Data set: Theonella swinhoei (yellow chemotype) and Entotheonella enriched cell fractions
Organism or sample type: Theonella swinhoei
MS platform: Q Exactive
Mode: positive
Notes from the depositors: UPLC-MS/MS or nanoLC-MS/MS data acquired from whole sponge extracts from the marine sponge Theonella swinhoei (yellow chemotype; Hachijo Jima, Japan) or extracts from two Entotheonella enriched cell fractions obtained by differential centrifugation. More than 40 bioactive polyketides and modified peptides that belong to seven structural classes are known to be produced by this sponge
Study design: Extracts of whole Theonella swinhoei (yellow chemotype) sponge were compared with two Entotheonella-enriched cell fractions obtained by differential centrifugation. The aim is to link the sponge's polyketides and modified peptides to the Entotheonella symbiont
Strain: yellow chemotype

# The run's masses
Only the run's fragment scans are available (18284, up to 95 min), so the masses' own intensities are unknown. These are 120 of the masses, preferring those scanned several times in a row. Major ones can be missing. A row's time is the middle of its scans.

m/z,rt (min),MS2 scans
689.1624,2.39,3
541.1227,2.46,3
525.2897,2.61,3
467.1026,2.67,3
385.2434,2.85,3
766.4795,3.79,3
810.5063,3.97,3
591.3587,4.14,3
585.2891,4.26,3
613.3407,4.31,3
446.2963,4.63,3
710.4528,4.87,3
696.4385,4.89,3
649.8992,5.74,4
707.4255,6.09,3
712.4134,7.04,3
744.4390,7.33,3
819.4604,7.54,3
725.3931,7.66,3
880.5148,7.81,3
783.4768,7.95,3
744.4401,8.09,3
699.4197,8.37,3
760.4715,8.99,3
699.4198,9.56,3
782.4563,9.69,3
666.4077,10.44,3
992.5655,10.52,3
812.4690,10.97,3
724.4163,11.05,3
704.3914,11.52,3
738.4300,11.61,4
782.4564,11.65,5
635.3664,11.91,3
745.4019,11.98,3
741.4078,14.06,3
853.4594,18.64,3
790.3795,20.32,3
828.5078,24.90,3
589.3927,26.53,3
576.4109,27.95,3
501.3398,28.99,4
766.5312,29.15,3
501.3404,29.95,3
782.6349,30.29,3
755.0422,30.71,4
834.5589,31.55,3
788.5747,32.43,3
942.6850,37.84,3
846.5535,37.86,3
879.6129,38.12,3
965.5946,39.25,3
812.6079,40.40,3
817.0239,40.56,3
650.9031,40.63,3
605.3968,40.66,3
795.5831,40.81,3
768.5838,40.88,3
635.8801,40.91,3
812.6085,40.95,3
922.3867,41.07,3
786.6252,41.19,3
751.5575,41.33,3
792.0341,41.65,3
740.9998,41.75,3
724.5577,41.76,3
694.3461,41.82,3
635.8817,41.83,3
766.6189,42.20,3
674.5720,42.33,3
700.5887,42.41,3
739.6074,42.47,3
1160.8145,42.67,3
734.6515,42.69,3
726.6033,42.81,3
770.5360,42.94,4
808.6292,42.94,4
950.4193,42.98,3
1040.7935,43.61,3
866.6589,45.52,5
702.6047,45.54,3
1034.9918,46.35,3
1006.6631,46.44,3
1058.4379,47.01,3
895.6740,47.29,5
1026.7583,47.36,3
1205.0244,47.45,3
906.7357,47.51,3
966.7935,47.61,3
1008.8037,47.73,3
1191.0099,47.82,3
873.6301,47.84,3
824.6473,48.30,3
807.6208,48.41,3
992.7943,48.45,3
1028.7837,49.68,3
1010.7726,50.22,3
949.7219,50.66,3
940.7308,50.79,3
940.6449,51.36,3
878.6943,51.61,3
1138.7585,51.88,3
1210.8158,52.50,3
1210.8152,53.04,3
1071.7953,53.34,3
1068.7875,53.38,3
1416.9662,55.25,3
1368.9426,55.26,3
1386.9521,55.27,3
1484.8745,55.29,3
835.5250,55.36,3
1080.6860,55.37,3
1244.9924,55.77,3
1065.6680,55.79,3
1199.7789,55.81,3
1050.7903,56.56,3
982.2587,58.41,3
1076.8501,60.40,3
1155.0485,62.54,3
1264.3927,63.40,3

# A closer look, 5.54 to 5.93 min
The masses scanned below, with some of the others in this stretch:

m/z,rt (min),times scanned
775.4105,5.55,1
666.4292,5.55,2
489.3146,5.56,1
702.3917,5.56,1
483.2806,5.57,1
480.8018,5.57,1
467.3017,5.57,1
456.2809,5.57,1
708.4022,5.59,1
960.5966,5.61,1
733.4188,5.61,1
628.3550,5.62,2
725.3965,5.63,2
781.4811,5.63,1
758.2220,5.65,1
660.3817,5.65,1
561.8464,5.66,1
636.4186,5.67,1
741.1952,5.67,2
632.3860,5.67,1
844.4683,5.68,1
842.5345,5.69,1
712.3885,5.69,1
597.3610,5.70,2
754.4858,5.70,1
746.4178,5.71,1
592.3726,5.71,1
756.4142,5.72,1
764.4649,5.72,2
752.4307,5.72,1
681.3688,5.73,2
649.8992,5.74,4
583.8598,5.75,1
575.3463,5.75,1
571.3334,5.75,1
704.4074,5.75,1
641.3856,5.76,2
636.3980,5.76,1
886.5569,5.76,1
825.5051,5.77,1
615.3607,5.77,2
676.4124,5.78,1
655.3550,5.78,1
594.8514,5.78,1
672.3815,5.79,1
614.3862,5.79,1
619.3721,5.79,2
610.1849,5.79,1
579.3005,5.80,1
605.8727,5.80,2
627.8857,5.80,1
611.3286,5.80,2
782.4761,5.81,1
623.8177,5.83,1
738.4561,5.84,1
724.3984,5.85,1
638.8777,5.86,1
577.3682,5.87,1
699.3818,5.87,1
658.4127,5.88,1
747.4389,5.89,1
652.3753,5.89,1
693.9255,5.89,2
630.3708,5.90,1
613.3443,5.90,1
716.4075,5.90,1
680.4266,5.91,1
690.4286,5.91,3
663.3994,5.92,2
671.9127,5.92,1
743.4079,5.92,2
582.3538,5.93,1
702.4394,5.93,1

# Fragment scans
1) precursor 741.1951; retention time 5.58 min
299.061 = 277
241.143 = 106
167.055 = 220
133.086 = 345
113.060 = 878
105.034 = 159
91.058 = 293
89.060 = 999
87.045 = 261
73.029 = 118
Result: Small ions: 89.060 C4H9O2+, 87.045 C4H7O2+, 73.029 C3H5O2+. Often a marker: 89.060 (polyethylene glycol unit); isomers are possible.

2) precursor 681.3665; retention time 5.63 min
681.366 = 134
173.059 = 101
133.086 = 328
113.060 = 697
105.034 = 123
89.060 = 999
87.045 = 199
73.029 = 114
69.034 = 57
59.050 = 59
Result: Tentatively C=C(C)C(=O)OCCOCCOCCOCCOCCOCCOCCOCCOCCOCCOCCOCCOCCO (C30H58O15, [M+Na]+). This ion alone may not settle the call. Estimated probability 0.58.
Fragment ions:
59.050 C3H7O+
69.034 C4H5O+
73.029 C3H5O2+
87.045 C4H7O2+
89.060 C4H9O2+
105.034 C7H5O+
113.060 C6H9O2+
681.366 C30H58NaO15+ precursor

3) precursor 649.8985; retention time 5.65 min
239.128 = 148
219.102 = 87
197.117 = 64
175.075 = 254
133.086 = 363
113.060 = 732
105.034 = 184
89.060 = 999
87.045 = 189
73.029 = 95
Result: Small ions: 89.060 C4H9O2+, 87.045 C4H7O2+, 73.029 C3H5O2+. Often a marker: 89.060 (polyethylene glycol unit); isomers are possible.

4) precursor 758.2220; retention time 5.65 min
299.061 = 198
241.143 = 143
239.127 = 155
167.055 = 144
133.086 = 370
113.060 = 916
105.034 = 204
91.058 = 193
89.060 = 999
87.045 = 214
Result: Small ions: 89.060 C4H9O2+, 87.045 C4H7O2+. Often a marker: 89.060 (polyethylene glycol unit); isomers are possible.

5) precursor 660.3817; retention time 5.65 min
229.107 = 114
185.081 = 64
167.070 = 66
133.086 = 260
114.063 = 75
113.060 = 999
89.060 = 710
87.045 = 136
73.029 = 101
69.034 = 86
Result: Small ions: 89.060 C4H9O2+, 87.045 C4H7O2+, 73.029 C3H5O2+. Often a marker: 89.060 (polyethylene glycol unit); isomers are possible.

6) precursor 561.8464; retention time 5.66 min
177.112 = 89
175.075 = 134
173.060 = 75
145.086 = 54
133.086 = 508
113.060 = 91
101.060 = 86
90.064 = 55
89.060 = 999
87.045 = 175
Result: Small ions: 89.060 C4H9O2+, 87.045 C4H7O2+. Often a marker: 89.060 (polyethylene glycol unit); isomers are possible.

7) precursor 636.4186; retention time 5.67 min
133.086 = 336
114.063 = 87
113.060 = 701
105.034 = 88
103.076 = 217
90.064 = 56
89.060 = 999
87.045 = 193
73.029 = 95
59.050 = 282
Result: Tentative composition C28H62NO14+. The call may need more than this one scan. Estimated probability 0.55.
Fragment ions:
59.050 C3H7O+
73.029 C3H5O2+
87.045 C4H7O2+
89.060 C4H9O2+
103.076 C5H11O2+
105.034 C7H5O+
113.060 C6H9O2+
Chance of each structure for C28H58O14 [M+NH4]+:
COCCOCCOCCOCCOCCOCCOCCOCCOCCOCCOCCOCCOCCOC 0.22
something else 0.78

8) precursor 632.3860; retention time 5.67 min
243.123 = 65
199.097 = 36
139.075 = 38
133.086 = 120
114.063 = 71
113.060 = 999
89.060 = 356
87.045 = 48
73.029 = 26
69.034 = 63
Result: Ion C28H58NO14+, likely [M+NH4]+ of C28H54O14; structure open. Estimated probability 0.80.
Fragment ions:
69.034 C4H5O+
87.045 C4H7O2+
89.060 C4H9O2+
113.060 C6H9O2+
243.123 C12H19O5+
Chance of each structure for C28H54O14 [M+NH4]+:
C=C(C)C(=O)OCCOCCOCCOCCOCCOCCOCCOCCOCCOCCOCCOCCO 0.59
something else 0.41

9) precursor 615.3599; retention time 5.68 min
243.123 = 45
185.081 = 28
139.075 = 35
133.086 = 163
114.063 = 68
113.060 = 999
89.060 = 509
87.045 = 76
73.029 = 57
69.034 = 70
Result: Tentative composition C28H55O14+. This ion alone may not settle the call. Estimated probability 0.77.
Fragment ions:
69.034 C4H5O+
73.029 C3H5O2+
87.045 C4H7O2+
89.060 C4H9O2+
113.060 C6H9O2+
243.123 C12H19O5+

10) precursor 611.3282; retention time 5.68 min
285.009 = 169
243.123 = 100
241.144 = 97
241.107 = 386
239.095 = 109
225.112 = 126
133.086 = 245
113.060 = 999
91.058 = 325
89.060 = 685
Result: Small ions: 89.060 C4H9O2+. Often a marker: 89.060 (polyethylene glycol unit); isomers are possible. Tentative formulas, best first: C28H51O14+, score 0.40.

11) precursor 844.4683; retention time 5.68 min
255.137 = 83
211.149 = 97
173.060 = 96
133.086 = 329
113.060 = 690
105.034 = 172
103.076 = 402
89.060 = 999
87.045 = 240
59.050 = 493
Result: Small ions: 89.060 C4H9O2+, 87.045 C4H7O2+, 59.050 C3H7O+. Often a marker: 89.060 (polyethylene glycol unit); isomers are possible.

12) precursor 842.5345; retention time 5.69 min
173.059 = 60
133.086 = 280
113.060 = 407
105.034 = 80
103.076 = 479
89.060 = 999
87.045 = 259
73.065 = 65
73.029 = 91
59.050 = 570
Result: Ion C37H80NO19+, likely [M+NH4]+ of C37H76O19; structure open. Estimated probability 0.78.
Fragment ions:
59.050 C3H7O+
73.029 C3H5O2+
73.065 C4H9O+
87.045 C4H7O2+
89.060 C4H9O2+
103.076 C5H11O2+
105.034 C7H5O+
113.060 C6H9O2+
Chance of each structure for C37H76O19 [M+NH4]+:
COCCOCCOCCOCCOCCOCCOCCOCCOCCOCCOCCOCCOCCOCCOCCOCCOCCOCCO 0.49
something else 0.51

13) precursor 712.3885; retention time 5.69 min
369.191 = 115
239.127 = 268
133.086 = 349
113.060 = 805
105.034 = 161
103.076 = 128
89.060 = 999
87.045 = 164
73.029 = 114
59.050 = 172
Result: Small ions: 89.060 C4H9O2+, 87.045 C4H7O2+, 73.029 C3H5O2+, 59.050 C3H7O+. Often a marker: 89.060 (polyethylene glycol unit); isomers are possible. Tentative formulas, best first: C36H58NO13+, score 0.12.

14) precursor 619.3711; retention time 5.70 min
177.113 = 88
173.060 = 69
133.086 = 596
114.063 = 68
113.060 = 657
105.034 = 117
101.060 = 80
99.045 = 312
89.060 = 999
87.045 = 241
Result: Small ions: 89.060 C4H9O2+, 87.045 C4H7O2+. Often a marker: 89.060 (polyethylene glycol unit); isomers are possible. Tentative formulas, best first: C31H55O12+, score 0.09.

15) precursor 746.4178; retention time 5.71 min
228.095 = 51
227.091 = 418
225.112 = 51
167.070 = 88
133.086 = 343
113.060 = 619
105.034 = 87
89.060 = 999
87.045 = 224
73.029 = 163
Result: Small ions: 89.060 C4H9O2+, 87.045 C4H7O2+, 73.029 C3H5O2+. Often a marker: 89.060 (polyethylene glycol unit); isomers are possible.

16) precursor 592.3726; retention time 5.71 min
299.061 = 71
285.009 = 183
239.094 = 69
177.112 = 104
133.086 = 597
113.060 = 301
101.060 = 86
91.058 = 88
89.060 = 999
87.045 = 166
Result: Reads as siloxane background ion. A better scan would help confirm this. Estimated probability 0.93.

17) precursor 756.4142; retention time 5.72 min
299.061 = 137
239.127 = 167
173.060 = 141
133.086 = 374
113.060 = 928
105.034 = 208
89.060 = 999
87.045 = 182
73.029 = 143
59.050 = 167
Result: Small ions: 89.060 C4H9O2+, 87.045 C4H7O2+, 73.029 C3H5O2+, 59.050 C3H7O+. Often a marker: 89.060 (polyethylene glycol unit); isomers are possible. Tentative formulas, best first: C38H62NO14+, score 0.14; C45H58NO9+, score 0.09.

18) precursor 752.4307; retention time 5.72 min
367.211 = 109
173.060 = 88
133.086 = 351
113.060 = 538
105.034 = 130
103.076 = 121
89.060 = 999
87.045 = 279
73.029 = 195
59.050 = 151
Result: Small ions: 89.060 C4H9O2+, 87.045 C4H7O2+, 73.029 C3H5O2+, 59.050 C3H7O+. Often a marker: 89.060 (polyethylene glycol unit); isomers are possible.

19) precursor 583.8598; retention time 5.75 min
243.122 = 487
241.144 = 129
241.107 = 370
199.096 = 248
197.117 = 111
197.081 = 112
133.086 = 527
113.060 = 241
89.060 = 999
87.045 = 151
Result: Small ions: 89.060 C4H9O2+, 87.045 C4H7O2+. Often a marker: 89.060 (polyethylene glycol unit); isomers are possible.

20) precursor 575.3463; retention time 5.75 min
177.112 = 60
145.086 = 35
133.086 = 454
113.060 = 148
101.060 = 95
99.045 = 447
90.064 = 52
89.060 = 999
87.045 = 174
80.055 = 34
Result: Small ions: 89.060 C4H9O2+, 87.045 C4H7O2+. Often a marker: 89.060 (polyethylene glycol unit); isomers are possible. Tentative formulas, best first: C29H51O11+, score 0.09.

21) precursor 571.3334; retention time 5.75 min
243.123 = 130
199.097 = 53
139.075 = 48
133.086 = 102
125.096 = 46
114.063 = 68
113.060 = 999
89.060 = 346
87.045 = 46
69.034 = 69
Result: Tentative composition C26H51O13+. Estimated probability 0.61.
Fragment ions:
69.034 C4H5O+
87.045 C4H7O2+
89.060 C4H9O2+
113.060 C6H9O2+
125.096 C8H13O+
139.075 C8H11O2+
199.097 C10H15O4+
243.123 C12H19O5+
Chance of each structure for C26H50O13 [M+H]+:
C=C(C)C(=O)OCCOCCOCCOCCOCCOCCOCCOCCOCCOCCOCCO 0.39
something else 0.61

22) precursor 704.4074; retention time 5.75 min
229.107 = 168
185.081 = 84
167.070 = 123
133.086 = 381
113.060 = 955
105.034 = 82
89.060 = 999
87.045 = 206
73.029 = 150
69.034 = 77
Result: Small ions: 89.060 C4H9O2+, 87.045 C4H7O2+, 73.029 C3H5O2+. Often a marker: 89.060 (polyethylene glycol unit); isomers are possible. Tentative formulas, best first: C31H62NO16+, score 0.10.

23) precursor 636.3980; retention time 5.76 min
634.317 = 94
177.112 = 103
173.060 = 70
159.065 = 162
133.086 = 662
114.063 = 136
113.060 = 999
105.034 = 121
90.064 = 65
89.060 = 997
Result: Small ions: 89.060 C4H9O2+. Often a marker: 89.060 (polyethylene glycol unit); isomers are possible. Tentative formulas, best first: C31H58NO12+, score 0.10.

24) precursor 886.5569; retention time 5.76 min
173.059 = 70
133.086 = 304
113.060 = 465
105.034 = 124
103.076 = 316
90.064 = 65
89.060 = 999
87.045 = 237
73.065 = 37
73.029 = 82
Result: Ion C39H84NO20+, likely [M+NH4]+ of C39H80O20; structure open. Estimated probability 0.85.
Fragment ions:
73.029 C3H5O2+
87.045 C4H7O2+
89.060 C4H9O2+
103.076 C5H11O2+
105.034 C7H5O+
113.060 C6H9O2+
Chance of each structure for C39H80O20 [M+NH4]+:
COCCOCCOCCOCCOCCOCCOCCOCCOCCOCCOCCOCCOCCOCCOCCOCCOCCOCCOCCO 0.49
something else 0.51

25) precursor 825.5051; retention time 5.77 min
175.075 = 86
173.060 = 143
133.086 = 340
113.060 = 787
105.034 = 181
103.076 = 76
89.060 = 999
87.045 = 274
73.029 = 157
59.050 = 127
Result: Comes out with scan 12, and the two masses fit one molecule, C37H76O19, as [M+NH4]+ there and [M+H]+ here. The ion is then C37H77O19+.
Fragment ions:
59.050 C3H7O+
73.029 C3H5O2+
87.045 C4H7O2+
89.060 C4H9O2+
103.076 C5H11O2+
105.034 C7H5O+
113.060 C6H9O2+
175.075 C11H11O2+

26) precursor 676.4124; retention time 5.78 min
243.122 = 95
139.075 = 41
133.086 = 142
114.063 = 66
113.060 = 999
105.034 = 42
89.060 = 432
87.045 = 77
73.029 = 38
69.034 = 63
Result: Ion C30H62NO15+, likely [M+NH4]+ of C30H58O15; structure open. Estimated probability 0.71.
Fragment ions:
69.034 C4H5O+
87.045 C4H7O2+
89.060 C4H9O2+
105.034 C7H5O+
113.060 C6H9O2+
139.075 C8H11O2+
243.122 C12H19O5+
Chance of each structure for C30H58O15 [M+NH4]+:
C=C(C)C(=O)OCCOCCOCCOCCOCCOCCOCCOCCOCCOCCOCCOCCOCCO 0.60
something else 0.40

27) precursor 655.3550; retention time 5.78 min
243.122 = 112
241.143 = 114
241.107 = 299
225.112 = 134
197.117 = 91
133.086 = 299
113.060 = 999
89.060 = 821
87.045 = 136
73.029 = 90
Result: Small ions: 89.060 C4H9O2+, 87.045 C4H7O2+, 73.029 C3H5O2+. Often a marker: 89.060 (polyethylene glycol unit); isomers are possible. Tentative formulas, best first: C30H55O15+, score 0.28.

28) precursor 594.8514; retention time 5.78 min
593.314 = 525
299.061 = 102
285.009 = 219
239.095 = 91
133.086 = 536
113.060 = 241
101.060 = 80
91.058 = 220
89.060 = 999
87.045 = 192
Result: Small ions: 89.060 C4H9O2+, 87.045 C4H7O2+. Often a marker: 89.060 (polyethylene glycol unit); isomers are possible.

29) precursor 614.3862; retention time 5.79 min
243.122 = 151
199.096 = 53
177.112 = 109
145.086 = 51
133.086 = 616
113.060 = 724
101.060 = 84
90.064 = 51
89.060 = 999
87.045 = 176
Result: Small ions: 89.060 C4H9O2+, 87.045 C4H7O2+. Often a marker: 89.060 (polyethylene glycol unit); isomers are possible.

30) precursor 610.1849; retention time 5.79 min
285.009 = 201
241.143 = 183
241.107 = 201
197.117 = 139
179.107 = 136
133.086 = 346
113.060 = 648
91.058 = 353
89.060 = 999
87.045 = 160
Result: Small ions: 89.060 C4H9O2+, 87.045 C4H7O2+. Often a marker: 89.060 (polyethylene glycol unit); isomers are possible.

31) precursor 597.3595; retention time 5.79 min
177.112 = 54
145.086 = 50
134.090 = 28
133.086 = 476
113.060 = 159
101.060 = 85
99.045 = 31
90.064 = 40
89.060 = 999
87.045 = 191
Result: Small ions: 89.060 C4H9O2+, 87.045 C4H7O2+. Often a marker: 89.060 (polyethylene glycol unit); isomers are possible. Tentative formulas, best first: C32H53O10+, score 0.10.

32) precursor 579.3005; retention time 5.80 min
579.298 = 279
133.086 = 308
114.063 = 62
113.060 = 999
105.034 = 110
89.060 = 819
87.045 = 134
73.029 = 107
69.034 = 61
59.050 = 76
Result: Tentative composition C27H47O13+. Estimated probability 0.53.
Fragment ions:
59.050 C3H7O+
69.034 C4H5O+
73.029 C3H5O2+
87.045 C4H7O2+
89.060 C4H9O2+
105.034 C7H5O+
113.060 C6H9O2+
579.298 C27H47O13+ precursor

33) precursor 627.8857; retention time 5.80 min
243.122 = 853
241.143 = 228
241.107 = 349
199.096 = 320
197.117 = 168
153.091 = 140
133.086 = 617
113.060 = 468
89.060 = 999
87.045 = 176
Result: Small ions: 89.060 C4H9O2+, 87.045 C4H7O2+. Often a marker: 89.060 (polyethylene glycol unit); isomers are possible.

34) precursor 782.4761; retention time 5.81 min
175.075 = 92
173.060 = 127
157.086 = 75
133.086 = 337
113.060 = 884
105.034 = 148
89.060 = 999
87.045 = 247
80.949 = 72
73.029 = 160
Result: Tentative composition C34H72NO18+. This ion alone may not settle the call. Estimated probability 0.71.
Fragment ions:
73.029 C3H5O2+
87.045 C4H7O2+
89.060 C4H9O2+
105.034 C7H5O+
113.060 C6H9O2+
157.086 C8H13O3+
175.075 C11H11O2+

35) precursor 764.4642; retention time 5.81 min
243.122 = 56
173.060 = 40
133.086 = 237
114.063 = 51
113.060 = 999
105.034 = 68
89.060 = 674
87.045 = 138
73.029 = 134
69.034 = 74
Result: [M+NH4]+ of C34H66O17; a weak lead is C=C(C)C(=O)OCCOCCOCCOCCOCCOCCOCCOCCOCCOCCOCCOCCOCCOCCOCCO or something close to it. Estimated probability 0.52.
Fragment ions:
69.034 C4H5O+
73.029 C3H5O2+
87.045 C4H7O2+
89.060 C4H9O2+
105.034 C7H5O+
113.060 C6H9O2+
243.122 C12H19O5+
Chance of each structure for C34H66O17 [M+NH4]+:
C=C(C)C(=O)OCCOCCOCCOCCOCCOCCOCCOCCOCCOCCOCCOCCOCCOCCOCCO 0.37
something else 0.63

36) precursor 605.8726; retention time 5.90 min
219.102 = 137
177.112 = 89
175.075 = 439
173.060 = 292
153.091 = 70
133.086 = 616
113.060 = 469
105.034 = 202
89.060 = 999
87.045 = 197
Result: Small ions: 89.060 C4H9O2+, 87.045 C4H7O2+. Often a marker: 89.060 (polyethylene glycol unit); isomers are possible.

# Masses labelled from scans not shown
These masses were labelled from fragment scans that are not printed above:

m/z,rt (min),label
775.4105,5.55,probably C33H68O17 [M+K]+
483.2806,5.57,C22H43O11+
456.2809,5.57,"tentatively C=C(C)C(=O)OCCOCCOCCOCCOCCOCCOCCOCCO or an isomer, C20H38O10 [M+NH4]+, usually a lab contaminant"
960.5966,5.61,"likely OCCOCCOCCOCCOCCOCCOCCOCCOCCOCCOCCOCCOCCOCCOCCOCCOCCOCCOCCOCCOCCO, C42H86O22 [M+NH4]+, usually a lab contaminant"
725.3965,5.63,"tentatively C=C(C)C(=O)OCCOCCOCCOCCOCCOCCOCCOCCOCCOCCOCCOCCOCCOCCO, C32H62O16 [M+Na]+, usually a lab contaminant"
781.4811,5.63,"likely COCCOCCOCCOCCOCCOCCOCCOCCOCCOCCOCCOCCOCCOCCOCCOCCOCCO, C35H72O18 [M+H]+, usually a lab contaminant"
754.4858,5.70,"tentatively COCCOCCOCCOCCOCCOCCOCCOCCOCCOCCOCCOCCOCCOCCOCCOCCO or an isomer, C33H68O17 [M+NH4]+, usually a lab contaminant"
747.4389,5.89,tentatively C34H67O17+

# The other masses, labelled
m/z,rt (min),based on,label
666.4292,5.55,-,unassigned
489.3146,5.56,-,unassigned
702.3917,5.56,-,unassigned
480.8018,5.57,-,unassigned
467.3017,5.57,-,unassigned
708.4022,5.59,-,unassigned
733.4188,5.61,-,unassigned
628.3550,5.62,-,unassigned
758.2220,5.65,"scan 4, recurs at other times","unassigned (perhaps background, or a peak's tail)"
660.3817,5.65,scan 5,unassigned
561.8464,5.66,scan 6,unassigned
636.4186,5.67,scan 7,tentatively C28H62NO14+
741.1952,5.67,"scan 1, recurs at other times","unassigned (perhaps background, or a peak's tail)"
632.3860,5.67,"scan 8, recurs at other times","probably C28H54O14 [M+NH4]+ (perhaps background, or a peak's tail)"
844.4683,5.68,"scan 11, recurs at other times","unassigned (perhaps background, or a peak's tail)"
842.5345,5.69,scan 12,probably C37H76O19 [M+NH4]+
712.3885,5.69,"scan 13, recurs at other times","unassigned (perhaps background, or a peak's tail)"
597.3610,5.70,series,"probably an ethoxylated polymer, in a series with steps of C2H4O"
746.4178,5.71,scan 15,unassigned
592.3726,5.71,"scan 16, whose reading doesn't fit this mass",unassigned
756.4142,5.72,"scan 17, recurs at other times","unassigned (perhaps background, or a peak's tail)"
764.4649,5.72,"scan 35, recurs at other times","tentatively C=C(C)C(=O)OCCOCCOCCOCCOCCOCCOCCOCCOCCOCCOCCOCCOCCOCCOCCO or an isomer, C34H66O17 [M+NH4]+, usually a lab contaminant (perhaps background, or a peak's tail)"
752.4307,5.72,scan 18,unassigned
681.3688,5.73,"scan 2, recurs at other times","tentatively C=C(C)C(=O)OCCOCCOCCOCCOCCOCCOCCOCCOCCOCCOCCOCCOCCO, C30H58O15 [M+Na]+, usually a lab contaminant (perhaps background, or a peak's tail)"
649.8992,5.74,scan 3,unassigned
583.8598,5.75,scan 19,unassigned
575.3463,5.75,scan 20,unassigned
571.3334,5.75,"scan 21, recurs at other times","tentatively C26H51O13+ (perhaps background, or a peak's tail)"
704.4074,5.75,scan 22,unassigned
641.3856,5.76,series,"probably an ethoxylated polymer, in a series with steps of C2H4O"
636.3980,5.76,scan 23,unassigned
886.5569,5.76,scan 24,probably C39H80O20 [M+NH4]+
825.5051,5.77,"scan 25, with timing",probably [M+H]+ of the molecule that gives 842.5345 (C37H76O19)
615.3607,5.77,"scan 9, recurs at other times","tentatively C28H55O14+ (perhaps background, or a peak's tail)"
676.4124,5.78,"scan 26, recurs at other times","probably C30H58O15 [M+NH4]+ (perhaps background, or a peak's tail)"
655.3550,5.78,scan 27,unassigned
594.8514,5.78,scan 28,unassigned
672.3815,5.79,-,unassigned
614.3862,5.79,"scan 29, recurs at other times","unassigned (perhaps background, or a peak's tail)"
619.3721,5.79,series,"probably an ethoxylated polymer, in a series with steps of C2H4O"
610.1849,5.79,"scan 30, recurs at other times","unassigned (perhaps background, or a peak's tail)"
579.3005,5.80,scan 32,tentatively C27H47O13+
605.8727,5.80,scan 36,unassigned
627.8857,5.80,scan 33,unassigned
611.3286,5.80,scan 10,unassigned
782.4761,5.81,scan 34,tentatively C34H72NO18+
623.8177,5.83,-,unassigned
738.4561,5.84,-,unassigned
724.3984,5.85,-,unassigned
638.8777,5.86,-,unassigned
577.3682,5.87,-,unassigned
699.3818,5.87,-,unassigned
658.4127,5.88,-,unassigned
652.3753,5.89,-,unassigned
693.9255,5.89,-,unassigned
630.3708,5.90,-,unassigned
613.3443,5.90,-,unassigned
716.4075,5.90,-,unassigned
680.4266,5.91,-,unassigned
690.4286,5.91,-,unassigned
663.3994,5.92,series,"probably an ethoxylated polymer, in a series with steps of C2H4O"
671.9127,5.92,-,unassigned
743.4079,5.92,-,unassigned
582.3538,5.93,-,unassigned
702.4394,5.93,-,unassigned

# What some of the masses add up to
- At 5.69 min, 2 masses probably come from one molecule, C37H76O19: 842.5345 [M+NH4]+ and 825.5051 [M+H]+.